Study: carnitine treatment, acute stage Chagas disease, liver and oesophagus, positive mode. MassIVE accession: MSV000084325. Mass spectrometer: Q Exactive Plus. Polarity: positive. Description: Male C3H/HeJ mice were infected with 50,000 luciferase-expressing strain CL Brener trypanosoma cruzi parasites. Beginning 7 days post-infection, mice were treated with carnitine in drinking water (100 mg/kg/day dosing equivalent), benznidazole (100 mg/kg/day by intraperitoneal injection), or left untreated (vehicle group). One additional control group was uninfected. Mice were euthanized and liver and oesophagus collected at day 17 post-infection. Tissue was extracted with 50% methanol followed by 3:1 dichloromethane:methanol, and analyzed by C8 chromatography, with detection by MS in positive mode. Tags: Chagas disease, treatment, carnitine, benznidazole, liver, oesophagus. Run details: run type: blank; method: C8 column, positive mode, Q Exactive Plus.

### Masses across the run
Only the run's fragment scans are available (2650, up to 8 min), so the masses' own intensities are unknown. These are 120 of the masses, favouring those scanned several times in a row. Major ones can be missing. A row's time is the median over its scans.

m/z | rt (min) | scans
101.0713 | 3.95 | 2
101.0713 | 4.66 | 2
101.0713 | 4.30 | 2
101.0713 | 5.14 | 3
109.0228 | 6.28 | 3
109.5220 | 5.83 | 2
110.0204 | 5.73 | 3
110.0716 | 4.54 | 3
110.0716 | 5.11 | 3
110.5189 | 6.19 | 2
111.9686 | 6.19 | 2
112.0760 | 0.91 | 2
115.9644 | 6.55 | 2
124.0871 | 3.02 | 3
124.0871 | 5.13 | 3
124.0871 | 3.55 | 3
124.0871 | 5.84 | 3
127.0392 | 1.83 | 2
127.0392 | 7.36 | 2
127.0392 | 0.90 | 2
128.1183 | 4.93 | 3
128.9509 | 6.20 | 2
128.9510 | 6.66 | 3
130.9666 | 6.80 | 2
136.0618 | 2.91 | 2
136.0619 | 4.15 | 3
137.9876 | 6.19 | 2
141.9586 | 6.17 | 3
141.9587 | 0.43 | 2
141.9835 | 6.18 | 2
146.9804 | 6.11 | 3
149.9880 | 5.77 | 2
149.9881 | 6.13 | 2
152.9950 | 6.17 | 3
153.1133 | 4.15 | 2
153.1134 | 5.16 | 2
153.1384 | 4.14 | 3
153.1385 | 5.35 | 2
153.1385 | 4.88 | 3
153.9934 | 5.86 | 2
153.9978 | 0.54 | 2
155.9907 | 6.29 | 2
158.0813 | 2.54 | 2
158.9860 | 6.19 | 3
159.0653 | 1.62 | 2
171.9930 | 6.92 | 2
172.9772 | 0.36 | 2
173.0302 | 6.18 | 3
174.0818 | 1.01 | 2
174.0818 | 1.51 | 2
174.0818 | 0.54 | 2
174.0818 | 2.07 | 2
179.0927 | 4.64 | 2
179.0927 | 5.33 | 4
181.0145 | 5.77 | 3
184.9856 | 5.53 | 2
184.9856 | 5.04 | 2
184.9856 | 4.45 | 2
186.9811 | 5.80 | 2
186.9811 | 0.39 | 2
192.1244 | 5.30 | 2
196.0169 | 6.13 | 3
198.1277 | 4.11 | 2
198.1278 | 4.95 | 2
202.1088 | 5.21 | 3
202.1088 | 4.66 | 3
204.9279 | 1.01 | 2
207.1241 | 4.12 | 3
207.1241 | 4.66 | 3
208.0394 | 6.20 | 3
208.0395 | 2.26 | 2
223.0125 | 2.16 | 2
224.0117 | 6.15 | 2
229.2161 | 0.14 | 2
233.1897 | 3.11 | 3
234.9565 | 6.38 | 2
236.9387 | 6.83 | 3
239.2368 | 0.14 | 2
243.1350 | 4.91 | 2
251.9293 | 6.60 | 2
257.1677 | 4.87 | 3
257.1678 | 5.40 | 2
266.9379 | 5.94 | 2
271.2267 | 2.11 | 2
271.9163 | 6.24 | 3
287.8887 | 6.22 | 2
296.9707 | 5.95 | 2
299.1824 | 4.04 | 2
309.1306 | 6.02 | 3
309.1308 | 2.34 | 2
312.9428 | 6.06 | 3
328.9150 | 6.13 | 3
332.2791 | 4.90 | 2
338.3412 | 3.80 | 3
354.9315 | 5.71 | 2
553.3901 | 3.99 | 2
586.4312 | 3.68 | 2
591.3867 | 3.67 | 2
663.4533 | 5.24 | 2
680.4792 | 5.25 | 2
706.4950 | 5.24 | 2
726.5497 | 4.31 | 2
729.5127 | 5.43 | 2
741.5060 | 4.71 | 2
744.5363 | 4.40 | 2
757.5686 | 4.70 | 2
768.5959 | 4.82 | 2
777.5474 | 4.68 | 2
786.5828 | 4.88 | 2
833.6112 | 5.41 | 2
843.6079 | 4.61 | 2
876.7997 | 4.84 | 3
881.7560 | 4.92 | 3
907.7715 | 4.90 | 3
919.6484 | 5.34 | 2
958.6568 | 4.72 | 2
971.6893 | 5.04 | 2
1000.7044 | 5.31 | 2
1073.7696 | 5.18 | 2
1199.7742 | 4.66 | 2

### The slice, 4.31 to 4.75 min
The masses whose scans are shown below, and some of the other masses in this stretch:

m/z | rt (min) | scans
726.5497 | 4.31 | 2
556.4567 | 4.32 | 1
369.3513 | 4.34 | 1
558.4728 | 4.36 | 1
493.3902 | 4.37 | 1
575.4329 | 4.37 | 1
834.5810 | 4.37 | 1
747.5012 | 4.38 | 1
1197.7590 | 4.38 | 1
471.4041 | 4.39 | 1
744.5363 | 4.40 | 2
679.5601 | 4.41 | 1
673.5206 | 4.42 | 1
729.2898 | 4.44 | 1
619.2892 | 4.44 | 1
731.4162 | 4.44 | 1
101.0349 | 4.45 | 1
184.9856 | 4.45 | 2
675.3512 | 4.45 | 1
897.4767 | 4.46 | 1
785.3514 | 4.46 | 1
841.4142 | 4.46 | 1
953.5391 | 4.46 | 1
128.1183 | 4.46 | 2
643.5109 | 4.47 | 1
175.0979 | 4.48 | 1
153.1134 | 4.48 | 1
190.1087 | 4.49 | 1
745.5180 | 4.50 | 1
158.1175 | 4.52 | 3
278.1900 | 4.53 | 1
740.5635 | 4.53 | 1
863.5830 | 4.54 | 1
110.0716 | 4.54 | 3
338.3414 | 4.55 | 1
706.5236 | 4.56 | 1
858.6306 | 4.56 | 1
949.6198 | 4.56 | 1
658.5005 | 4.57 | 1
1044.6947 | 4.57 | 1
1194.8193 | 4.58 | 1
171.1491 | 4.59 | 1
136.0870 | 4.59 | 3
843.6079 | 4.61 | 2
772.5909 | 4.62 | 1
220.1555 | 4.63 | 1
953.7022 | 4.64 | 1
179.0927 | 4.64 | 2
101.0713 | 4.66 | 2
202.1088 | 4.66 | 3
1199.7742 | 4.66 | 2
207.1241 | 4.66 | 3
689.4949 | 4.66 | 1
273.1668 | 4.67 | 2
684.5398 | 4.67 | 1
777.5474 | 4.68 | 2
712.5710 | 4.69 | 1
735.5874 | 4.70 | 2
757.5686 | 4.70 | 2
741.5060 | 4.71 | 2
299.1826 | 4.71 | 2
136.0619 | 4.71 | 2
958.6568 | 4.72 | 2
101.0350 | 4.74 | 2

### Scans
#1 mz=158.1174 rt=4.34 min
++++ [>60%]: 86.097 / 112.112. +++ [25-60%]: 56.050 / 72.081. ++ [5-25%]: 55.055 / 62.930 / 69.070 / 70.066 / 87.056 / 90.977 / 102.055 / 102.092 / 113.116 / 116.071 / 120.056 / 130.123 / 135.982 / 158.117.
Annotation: C8H16NO2+; most likely C8H15NO2 as [M+H]+. No structure assigned. Estimated probability 0.85.
Peak formulas, by exact mass:
55.055 = C4H7+
56.050 = C3H6N+
69.070 = C5H9+ (C3H7NO2 lost)
70.066 = C4H8N+ (C4H8O2 lost)
72.081 = C4H10N+ (C4H6O2 lost)
86.097 = C5H12N+ (C3H4O2 lost)
102.055 = C4H8NO2+ (C4H8 lost)
102.092 = C5H12NO+ (C3H4O lost)
112.112 = C7H14N+ (CH2O2 lost)
116.071 = C5H10NO2+ (C3H6 lost)
130.123 = C7H16NO+ (CO lost)
158.117 = C8H16NO2+ precursor
Possible structures for C8H15NO2 [M+H]+ (probability):
2-(ethenylamino)-4-methylpentanoic acid, C=CNC(CC(C)C)C(=O)O: 0.13
2-methyl-4-(2-methylpropyl)-1,3-oxazolidin-5-one, CC(C)CC1NC(C)OC1=O: 0.04
something else: 0.83

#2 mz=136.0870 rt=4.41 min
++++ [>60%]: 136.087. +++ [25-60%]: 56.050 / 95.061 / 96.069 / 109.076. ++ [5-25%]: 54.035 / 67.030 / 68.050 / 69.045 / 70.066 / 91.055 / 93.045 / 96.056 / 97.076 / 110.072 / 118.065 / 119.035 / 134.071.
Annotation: Ion formula C7H10N3+; adduct and structure open. Estimated probability 1.00.
Peak formulas, by exact mass:
54.035 = C3H4N+ (C4H6N2 lost)
56.050 = C3H6N+ (C4H4N2 lost)
67.030 = C3H3N2+ (C4H7N lost)
68.050 = C4H6N+ (C3H4N2 lost)
69.045 = C3H5N2+ (C4H5N lost)
70.066 = C4H8N+ (C3H2N2 lost)
93.045 = C5H5N2+ (C2H5N lost)
95.061 = C5H7N2+ (C2H3N lost)
96.056 = C4H6N3+ (C3H4 lost)
97.076 = C5H9N2+ (C2HN lost)
109.076 = C6H9N2+ (HCN lost)
110.072 = C5H8N3+ (C2H2 lost)
136.087 = C7H10N3+ precursor

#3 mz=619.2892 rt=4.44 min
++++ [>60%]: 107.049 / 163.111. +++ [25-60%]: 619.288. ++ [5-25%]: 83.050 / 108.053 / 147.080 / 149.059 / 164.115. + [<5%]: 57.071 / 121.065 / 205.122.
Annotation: Low-mass fragments fit 107.049 C7H7O+, 83.050 C5H7O+.

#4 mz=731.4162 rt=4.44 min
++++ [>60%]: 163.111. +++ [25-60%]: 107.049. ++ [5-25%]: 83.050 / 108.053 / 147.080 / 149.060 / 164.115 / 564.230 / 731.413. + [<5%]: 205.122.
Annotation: Low-mass fragments fit 107.049 C7H7O+, 83.050 C5H7O+.

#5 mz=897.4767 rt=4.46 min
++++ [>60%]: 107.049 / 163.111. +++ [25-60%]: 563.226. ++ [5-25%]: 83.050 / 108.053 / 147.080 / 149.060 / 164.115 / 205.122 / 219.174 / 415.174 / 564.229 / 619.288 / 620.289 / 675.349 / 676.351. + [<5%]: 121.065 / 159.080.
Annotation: Best ion formula, uncertain: C53H69O12+. Estimated probability 0.57.
Peak formulas, by exact mass:
83.050 = C5H7O+
107.049 = C7H7O+
121.065 = C8H9O+
147.080 = C10H11O+
149.060 = C9H9O2+
159.080 = C11H11O+
163.111 = C11H15O+
205.122 = C13H17O2+
219.174 = C15H23O+
415.174 = C23H27O7+
563.226 = C32H35O9+
619.288 = C36H43O9+
Possible structures for C53H68O12 [M+H]+ (probability):
CC(C)(C)c1cc(CCC(=O)OCC(COC(=O)CCc2ccc(O)cc2)(COC(=O)CCc2ccc(O)cc2)COC(=O)CCc2cc(C(C)(C)C)c(O)c(C(C)(C)C)c2)ccc1O (in silico): 0.14
something else: 0.86

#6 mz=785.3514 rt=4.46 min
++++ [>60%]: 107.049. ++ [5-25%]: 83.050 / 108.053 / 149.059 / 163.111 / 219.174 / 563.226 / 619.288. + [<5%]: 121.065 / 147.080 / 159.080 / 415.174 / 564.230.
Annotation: Low-mass fragments fit 107.049 C7H7O+, 83.050 C5H7O+.

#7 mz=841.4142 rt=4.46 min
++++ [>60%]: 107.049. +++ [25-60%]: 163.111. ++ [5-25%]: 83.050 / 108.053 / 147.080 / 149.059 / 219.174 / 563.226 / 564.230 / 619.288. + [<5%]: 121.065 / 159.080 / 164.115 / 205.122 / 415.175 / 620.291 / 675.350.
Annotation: [M+H]+ of C49H60O12; best candidate, uncertain: CC(C)(C)c1cc(CCC(=O)OCC(COC(=O)CCc2ccc(O)cc2)(COC(=O)CCc2ccc(O)cc2)COC(=O)CCc2ccc(O)cc2)cc(C(C)(C)C)c1O. Estimated probability 0.60. Class: Carboxylic acids and derivatives.
Peak formulas, by exact mass:
83.050 = C5H7O+
107.049 = C7H7O+
121.065 = C8H9O+
147.080 = C10H11O+
149.059 = C9H9O2+
159.080 = C11H11O+
163.111 = C11H15O+
205.122 = C13H17O2+
219.174 = C15H23O+
563.226 = C32H35O9+
619.288 = C36H43O9+
Possible structures for C49H60O12 [M+H]+ (probability):
CC(C)(C)c1cc(CCC(=O)OCC(COC(=O)CCc2ccc(O)cc2)(COC(=O)CCc2ccc(O)cc2)COC(=O)CCc2ccc(O)cc2)cc(C(C)(C)C)c1O: 0.60
something else: 0.40

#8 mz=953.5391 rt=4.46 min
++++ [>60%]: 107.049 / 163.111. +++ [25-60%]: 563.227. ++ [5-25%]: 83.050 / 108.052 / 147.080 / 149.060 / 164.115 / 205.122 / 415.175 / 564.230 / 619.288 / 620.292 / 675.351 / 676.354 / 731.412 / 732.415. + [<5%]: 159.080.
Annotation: Low-mass fragments fit 107.049 C7H7O+, 83.050 C5H7O+.

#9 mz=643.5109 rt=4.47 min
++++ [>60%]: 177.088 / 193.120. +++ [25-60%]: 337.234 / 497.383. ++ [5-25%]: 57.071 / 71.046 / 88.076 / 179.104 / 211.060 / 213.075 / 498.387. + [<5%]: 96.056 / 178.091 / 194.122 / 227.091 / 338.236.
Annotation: Low-mass fragments fit 88.076 C4H10NO+, 57.071 C4H9+.

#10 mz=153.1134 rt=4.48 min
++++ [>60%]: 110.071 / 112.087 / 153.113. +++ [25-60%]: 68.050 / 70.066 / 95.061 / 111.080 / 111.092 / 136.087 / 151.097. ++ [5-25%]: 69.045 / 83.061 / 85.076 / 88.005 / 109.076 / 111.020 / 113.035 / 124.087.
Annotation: Ion formula C7H13N4+; adduct and structure open. Estimated probability 0.98.
Peak formulas, by exact mass:
68.050 = C4H6N+ (C3H7N3 lost)
69.045 = C3H5N2+ (C4H8N2 lost)
70.066 = C4H8N+ (C3H5N3 lost)
83.061 = C4H7N2+ (C3H6N2 lost)
85.076 = C4H9N2+ (C3H4N2 lost)
95.061 = C5H7N2+ (C2H6N2 lost)
109.076 = C6H9N2+ (CH4N2 lost)
110.071 = C5H8N3+ (C2H5N lost)
111.092 = C6H11N2+ (CH2N2 lost)
112.087 = C5H10N3+ (C2H3N lost)
124.087 = C6H10N3+ (CH3N lost)
136.087 = C7H10N3+ (NH3 lost)
153.113 = C7H13N4+ precursor

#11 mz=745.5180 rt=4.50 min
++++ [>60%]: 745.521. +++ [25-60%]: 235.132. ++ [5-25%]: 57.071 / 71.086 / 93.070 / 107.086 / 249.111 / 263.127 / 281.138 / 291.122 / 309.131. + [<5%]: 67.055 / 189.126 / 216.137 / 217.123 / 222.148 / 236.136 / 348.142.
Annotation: Low-mass fragments fit 107.086 C8H11+, 93.070 C7H9+, 71.086 C5H11+, 67.055 C5H7+, 57.071 C4H9+.

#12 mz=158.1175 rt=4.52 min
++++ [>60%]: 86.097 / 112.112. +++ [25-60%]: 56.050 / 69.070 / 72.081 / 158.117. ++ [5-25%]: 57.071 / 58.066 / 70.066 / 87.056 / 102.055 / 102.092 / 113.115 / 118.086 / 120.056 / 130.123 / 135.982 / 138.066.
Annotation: C8H16NO2+; most likely C8H15NO2 as [M+H]+. No structure assigned. Estimated probability 0.85.
Peak formulas, by exact mass:
56.050 = C3H6N+
57.071 = C4H9+
58.066 = C3H8N+
69.070 = C5H9+ (C3H7NO2 lost)
70.066 = C4H8N+ (C4H8O2 lost)
72.081 = C4H10N+ (C4H6O2 lost)
86.097 = C5H12N+ (C3H4O2 lost)
102.055 = C4H8NO2+ (C4H8 lost)
102.092 = C5H12NO+ (C3H4O lost)
112.112 = C7H14N+ (CH2O2 lost)
118.086 = C5H12NO2+ (C3H4 lost)
130.123 = C7H16NO+ (CO lost)
158.117 = C8H16NO2+ precursor
Possible structures for C8H15NO2 [M+H]+ (probability):
2-(ethenylamino)-4-methylpentanoic acid, C=CNC(CC(C)C)C(=O)O: 0.13
2-methyl-4-(2-methylpropyl)-1,3-oxazolidin-5-one, CC(C)CC1NC(C)OC1=O: 0.04
something else: 0.83

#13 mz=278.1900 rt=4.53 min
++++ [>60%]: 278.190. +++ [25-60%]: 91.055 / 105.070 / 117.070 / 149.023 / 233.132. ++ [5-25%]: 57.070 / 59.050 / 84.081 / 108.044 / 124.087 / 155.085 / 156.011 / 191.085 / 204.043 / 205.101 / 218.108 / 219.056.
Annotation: Ion formula C20H24N+; adduct and structure open. Estimated probability 1.00. Class: Dibenzocycloheptenes.
Peak formulas, by exact mass:
57.070 = C4H9+
84.081 = C5H10N+
91.055 = C7H7+
105.070 = C8H9+
117.070 = C9H9+
155.085 = C12H11+
191.085 = C15H11+ (C5H13N lost)
205.101 = C16H13+ (C4H11N lost)
233.132 = C18H17+ (C2H7N lost)
278.190 = C20H24N+ precursor

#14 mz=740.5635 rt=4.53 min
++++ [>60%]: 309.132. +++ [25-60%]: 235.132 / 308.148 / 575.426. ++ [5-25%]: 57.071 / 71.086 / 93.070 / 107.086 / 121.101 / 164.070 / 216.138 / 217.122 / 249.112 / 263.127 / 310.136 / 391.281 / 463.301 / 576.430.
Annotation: Low-mass fragments fit 121.101 C9H13+, 107.086 C8H11+, 93.070 C7H9+, 71.086 C5H11+, 57.071 C4H9+.

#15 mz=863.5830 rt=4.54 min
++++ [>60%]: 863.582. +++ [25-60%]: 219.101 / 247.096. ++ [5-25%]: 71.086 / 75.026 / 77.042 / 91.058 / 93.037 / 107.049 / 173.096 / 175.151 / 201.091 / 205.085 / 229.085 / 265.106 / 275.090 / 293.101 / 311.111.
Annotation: Low-mass fragments fit 107.049 C7H7O+, 71.086 C5H11+.

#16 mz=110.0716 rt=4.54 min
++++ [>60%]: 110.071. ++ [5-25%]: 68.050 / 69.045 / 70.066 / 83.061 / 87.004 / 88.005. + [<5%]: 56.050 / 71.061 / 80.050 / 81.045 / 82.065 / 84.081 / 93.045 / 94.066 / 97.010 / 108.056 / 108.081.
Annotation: Ion formula C5H8N3+; adduct and structure open. Estimated probability 1.00.
Peak formulas, by exact mass:
56.050 = C3H6N+ (C2H2N2 lost)
68.050 = C4H6N+ (CH2N2 lost)
69.045 = C3H5N2+ (C2H3N lost)
70.066 = C4H8N+ (CN2 lost)
71.061 = C3H7N2+ (C2HN lost)
81.045 = C4H5N2+ (CH3N lost)
83.061 = C4H7N2+ (HCN lost)
93.045 = C5H5N2+ (NH3 lost)
110.071 = C5H8N3+ precursor

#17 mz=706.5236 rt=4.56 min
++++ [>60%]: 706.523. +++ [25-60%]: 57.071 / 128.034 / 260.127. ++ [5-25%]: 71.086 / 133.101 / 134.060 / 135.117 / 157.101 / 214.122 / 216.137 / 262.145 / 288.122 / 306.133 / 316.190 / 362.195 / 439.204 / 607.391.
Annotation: Low-mass fragments fit 157.101 C12H13+, 135.117 C10H15+, 133.101 C10H13+, 128.034 C5H6NO3+, 71.086 C5H11+, 57.071 C4H9+.

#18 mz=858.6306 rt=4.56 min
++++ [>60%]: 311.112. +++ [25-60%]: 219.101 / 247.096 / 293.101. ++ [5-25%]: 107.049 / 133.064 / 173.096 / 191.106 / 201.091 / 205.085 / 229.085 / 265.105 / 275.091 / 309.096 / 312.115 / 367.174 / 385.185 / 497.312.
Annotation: Low-mass fragments fit 107.049 C7H7O+.

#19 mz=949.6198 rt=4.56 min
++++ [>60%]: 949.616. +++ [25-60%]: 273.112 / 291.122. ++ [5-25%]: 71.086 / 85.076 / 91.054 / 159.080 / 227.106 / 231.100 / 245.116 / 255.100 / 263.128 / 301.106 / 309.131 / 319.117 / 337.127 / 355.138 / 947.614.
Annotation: Low-mass fragments fit 91.054 C7H7+, 85.076 C4H9N2+, 71.086 C5H11+.

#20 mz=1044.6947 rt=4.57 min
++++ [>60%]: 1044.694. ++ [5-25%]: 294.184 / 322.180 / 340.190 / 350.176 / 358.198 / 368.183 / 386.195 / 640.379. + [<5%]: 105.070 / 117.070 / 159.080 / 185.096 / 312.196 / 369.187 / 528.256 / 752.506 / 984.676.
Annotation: Losses from the precursor: C2H4O2 to 984.676. Low-mass fragments fit 117.070 C9H9+, 105.070 C8H9+.

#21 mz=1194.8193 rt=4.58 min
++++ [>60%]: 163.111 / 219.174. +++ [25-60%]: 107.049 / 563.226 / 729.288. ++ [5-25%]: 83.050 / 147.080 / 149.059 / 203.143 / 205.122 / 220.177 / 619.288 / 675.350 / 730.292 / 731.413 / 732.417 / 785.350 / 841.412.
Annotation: [M+NH4]+ of C73H108O12, probably Antioxidant 1010, CC(C)(C)c1cc(CCC(=O)OCC(COC(=O)CCc2cc(C(C)(C)C)c(O)c(C(C)(C)C)c2)(COC(=O)CCc2cc(C(C)(C)C)c(O)c(C(C)(C)C)c2)COC(=O)CCc2cc(C(C)(C)C)c(O)c(C(C)(C)C)c2)cc(C(C)(C)C)c1O. This ion alone may not settle the call. Estimated probability 0.89.
Peak formulas, by exact mass:
83.050 = C5H7O+
107.049 = C7H7O+ hydroxybenzyl
147.080 = C10H11O+
149.059 = C9H9O2+
163.111 = C11H15O+
203.143 = C14H19O+
205.122 = C13H17O2+
219.174 = C15H23O+
675.350 = C40H51O9+
729.288 = C41H45O12+
731.413 = C44H59O9+
785.350 = C45H53O12+
841.412 = C49H61O12+

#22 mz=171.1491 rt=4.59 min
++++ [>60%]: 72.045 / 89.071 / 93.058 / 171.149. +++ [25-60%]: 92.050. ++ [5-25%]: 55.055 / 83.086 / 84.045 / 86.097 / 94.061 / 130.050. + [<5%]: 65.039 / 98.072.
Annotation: C9H19N2O+; most likely C9H18N2O as [M+H]+. No structure assigned. Estimated probability 0.90.
Peak formulas, by exact mass:
55.055 = C4H7+
72.045 = C3H6NO+ (C6H13N lost)
83.086 = C6H11+ (C3H8N2O lost)
84.045 = C4H6NO+ (C5H13N lost)
86.097 = C5H12N+ (C4H7NO lost)
89.071 = C3H9N2O+ (C6H10 lost)
92.050 = C6H6N+
93.058 = C6H7N+•
171.149 = C9H19N2O+ precursor
Possible structures for C9H18N2O [M+H]+ (probability):
3-Cyclohexyl-1,1-dimethylurea, CN(C)C(=O)NC1CCCCC1: 0.36
something else: 0.64

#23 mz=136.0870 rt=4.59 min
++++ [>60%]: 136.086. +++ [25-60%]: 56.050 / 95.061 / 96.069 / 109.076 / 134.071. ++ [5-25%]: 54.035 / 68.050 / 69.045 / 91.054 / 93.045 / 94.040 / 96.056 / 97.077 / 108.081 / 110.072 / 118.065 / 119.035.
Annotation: Ion formula C7H10N3+; adduct and structure open. Estimated probability 0.97.
Peak formulas, by exact mass:
54.035 = C3H4N+ (C4H6N2 lost)
56.050 = C3H6N+ (C4H4N2 lost)
68.050 = C4H6N+ (C3H4N2 lost)
69.045 = C3H5N2+ (C4H5N lost)
93.045 = C5H5N2+ (C2H5N lost)
94.040 = C4H4N3+ (C3H6 lost)
95.061 = C5H7N2+ (C2H3N lost)
96.056 = C4H6N3+ (C3H4 lost)
97.077 = C5H9N2+ (C2HN lost)
109.076 = C6H9N2+ (HCN lost)
110.072 = C5H8N3+ (C2H2 lost)
136.086 = C7H10N3+ precursor

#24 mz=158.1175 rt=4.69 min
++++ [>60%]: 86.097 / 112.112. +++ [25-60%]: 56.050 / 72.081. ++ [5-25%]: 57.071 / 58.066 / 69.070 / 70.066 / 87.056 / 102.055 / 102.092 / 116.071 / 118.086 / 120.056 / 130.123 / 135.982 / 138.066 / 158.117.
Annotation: C8H16NO2+; most likely C8H15NO2 as [M+H]+. No structure assigned. Estimated probability 0.85.
Peak formulas, by exact mass:
56.050 = C3H6N+
57.071 = C4H9+
58.066 = C3H8N+
69.070 = C5H9+ (C3H7NO2 lost)
70.066 = C4H8N+ (C4H8O2 lost)
72.081 = C4H10N+ (C4H6O2 lost)
86.097 = C5H12N+ (C3H4O2 lost)
102.055 = C4H8NO2+ (C4H8 lost)
102.092 = C5H12NO+ (C3H4O lost)
112.112 = C7H14N+ (CH2O2 lost)
116.071 = C5H10NO2+ (C3H6 lost)
118.086 = C5H12NO2+ (C3H4 lost)
130.123 = C7H16NO+ (CO lost)
158.117 = C8H16NO2+ precursor
Possible structures for C8H15NO2 [M+H]+ (probability):
2-(ethenylamino)-4-methylpentanoic acid, C=CNC(CC(C)C)C(=O)O: 0.13
2-methyl-4-(2-methylpropyl)-1,3-oxazolidin-5-one, CC(C)CC1NC(C)OC1=O: 0.04
something else: 0.83

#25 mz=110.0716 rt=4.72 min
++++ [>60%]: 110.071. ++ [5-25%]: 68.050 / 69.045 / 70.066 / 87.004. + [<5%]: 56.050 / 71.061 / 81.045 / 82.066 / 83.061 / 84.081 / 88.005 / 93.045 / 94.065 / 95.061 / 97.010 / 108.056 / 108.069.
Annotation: Ion formula C5H8N3+; adduct and structure open. Estimated probability 1.00.
Peak formulas, by exact mass:
56.050 = C3H6N+ (C2H2N2 lost)
68.050 = C4H6N+ (CH2N2 lost)
69.045 = C3H5N2+ (C2H3N lost)
70.066 = C4H8N+ (CN2 lost)
71.061 = C3H7N2+ (C2HN lost)
81.045 = C4H5N2+ (CH3N lost)
83.061 = C4H7N2+ (HCN lost)
93.045 = C5H5N2+ (NH3 lost)

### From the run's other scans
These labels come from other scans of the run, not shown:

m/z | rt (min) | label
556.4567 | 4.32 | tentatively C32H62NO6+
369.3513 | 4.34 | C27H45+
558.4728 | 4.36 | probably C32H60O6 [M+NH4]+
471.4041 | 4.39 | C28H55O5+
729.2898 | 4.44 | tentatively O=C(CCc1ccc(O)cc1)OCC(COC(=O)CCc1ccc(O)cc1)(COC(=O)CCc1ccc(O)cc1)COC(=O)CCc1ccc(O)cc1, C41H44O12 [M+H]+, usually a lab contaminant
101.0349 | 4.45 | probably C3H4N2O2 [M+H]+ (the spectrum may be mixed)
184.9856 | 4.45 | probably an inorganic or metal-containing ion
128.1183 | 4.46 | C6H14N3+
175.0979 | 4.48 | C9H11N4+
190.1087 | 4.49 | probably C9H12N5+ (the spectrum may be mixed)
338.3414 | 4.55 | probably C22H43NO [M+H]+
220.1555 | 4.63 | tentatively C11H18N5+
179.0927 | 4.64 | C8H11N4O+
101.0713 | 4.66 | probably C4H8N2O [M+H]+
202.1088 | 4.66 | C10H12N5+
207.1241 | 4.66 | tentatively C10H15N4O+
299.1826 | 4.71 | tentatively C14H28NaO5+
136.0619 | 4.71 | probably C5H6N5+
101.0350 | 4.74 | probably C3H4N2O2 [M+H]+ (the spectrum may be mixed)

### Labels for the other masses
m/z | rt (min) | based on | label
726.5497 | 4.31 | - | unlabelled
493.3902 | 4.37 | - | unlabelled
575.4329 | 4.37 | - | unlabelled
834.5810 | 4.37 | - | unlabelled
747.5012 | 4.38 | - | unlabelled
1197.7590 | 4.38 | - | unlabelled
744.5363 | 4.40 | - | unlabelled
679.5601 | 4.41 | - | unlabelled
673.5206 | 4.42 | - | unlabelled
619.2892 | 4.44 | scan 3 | unlabelled
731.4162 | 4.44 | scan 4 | unlabelled
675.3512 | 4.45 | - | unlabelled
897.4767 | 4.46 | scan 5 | tentatively C53H69O12+
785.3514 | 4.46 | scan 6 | unlabelled
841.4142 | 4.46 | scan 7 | tentatively CC(C)(C)c1cc(CCC(=O)OCC(COC(=O)CCc2ccc(O)cc2)(COC(=O)CCc2ccc(O)cc2)COC(=O)CCc2ccc(O)cc2)cc(C(C)(C)C)c1O, C49H60O12 [M+H]+, usually a lab contaminant
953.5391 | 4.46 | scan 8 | unlabelled
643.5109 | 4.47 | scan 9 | unlabelled
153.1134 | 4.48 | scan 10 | C7H13N4+
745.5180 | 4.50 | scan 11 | unlabelled
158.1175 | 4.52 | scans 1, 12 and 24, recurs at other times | probably C8H15NO2 [M+H]+ (perhaps background, or a peak's tail)
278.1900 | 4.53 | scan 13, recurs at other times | C20H24N+ (perhaps background, or a peak's tail)
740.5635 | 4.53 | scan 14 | unlabelled
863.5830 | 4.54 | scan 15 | unlabelled
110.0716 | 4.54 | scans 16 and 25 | C5H8N3+
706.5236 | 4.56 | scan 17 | unlabelled
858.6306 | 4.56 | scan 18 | unlabelled
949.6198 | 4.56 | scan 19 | unlabelled
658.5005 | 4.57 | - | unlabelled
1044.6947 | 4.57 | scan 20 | unlabelled
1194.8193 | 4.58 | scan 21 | likely Antioxidant 1010, C73H108O12 [M+NH4]+, usually a lab contaminant
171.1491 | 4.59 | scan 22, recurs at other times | probably C9H18N2O [M+H]+ (perhaps background, or a peak's tail)
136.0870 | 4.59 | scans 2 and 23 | C7H10N3+
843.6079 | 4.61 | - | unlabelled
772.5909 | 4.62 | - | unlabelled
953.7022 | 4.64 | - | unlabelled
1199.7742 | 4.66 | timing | probably [M+Na]+ of the molecule that gives 1194.8193 (likely Antioxidant 1010), usually a lab contaminant
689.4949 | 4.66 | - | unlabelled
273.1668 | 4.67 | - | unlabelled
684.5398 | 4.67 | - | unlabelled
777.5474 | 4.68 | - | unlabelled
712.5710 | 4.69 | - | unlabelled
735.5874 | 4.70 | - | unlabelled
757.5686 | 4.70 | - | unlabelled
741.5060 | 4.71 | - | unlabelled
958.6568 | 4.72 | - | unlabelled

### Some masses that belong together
- At 4.58 min, 2 masses probably come from one molecule, likely Antioxidant 1010 (C73H108O12), usually a lab contaminant: 1194.8193 [M+NH4]+ and 1199.7742 [M+Na]+.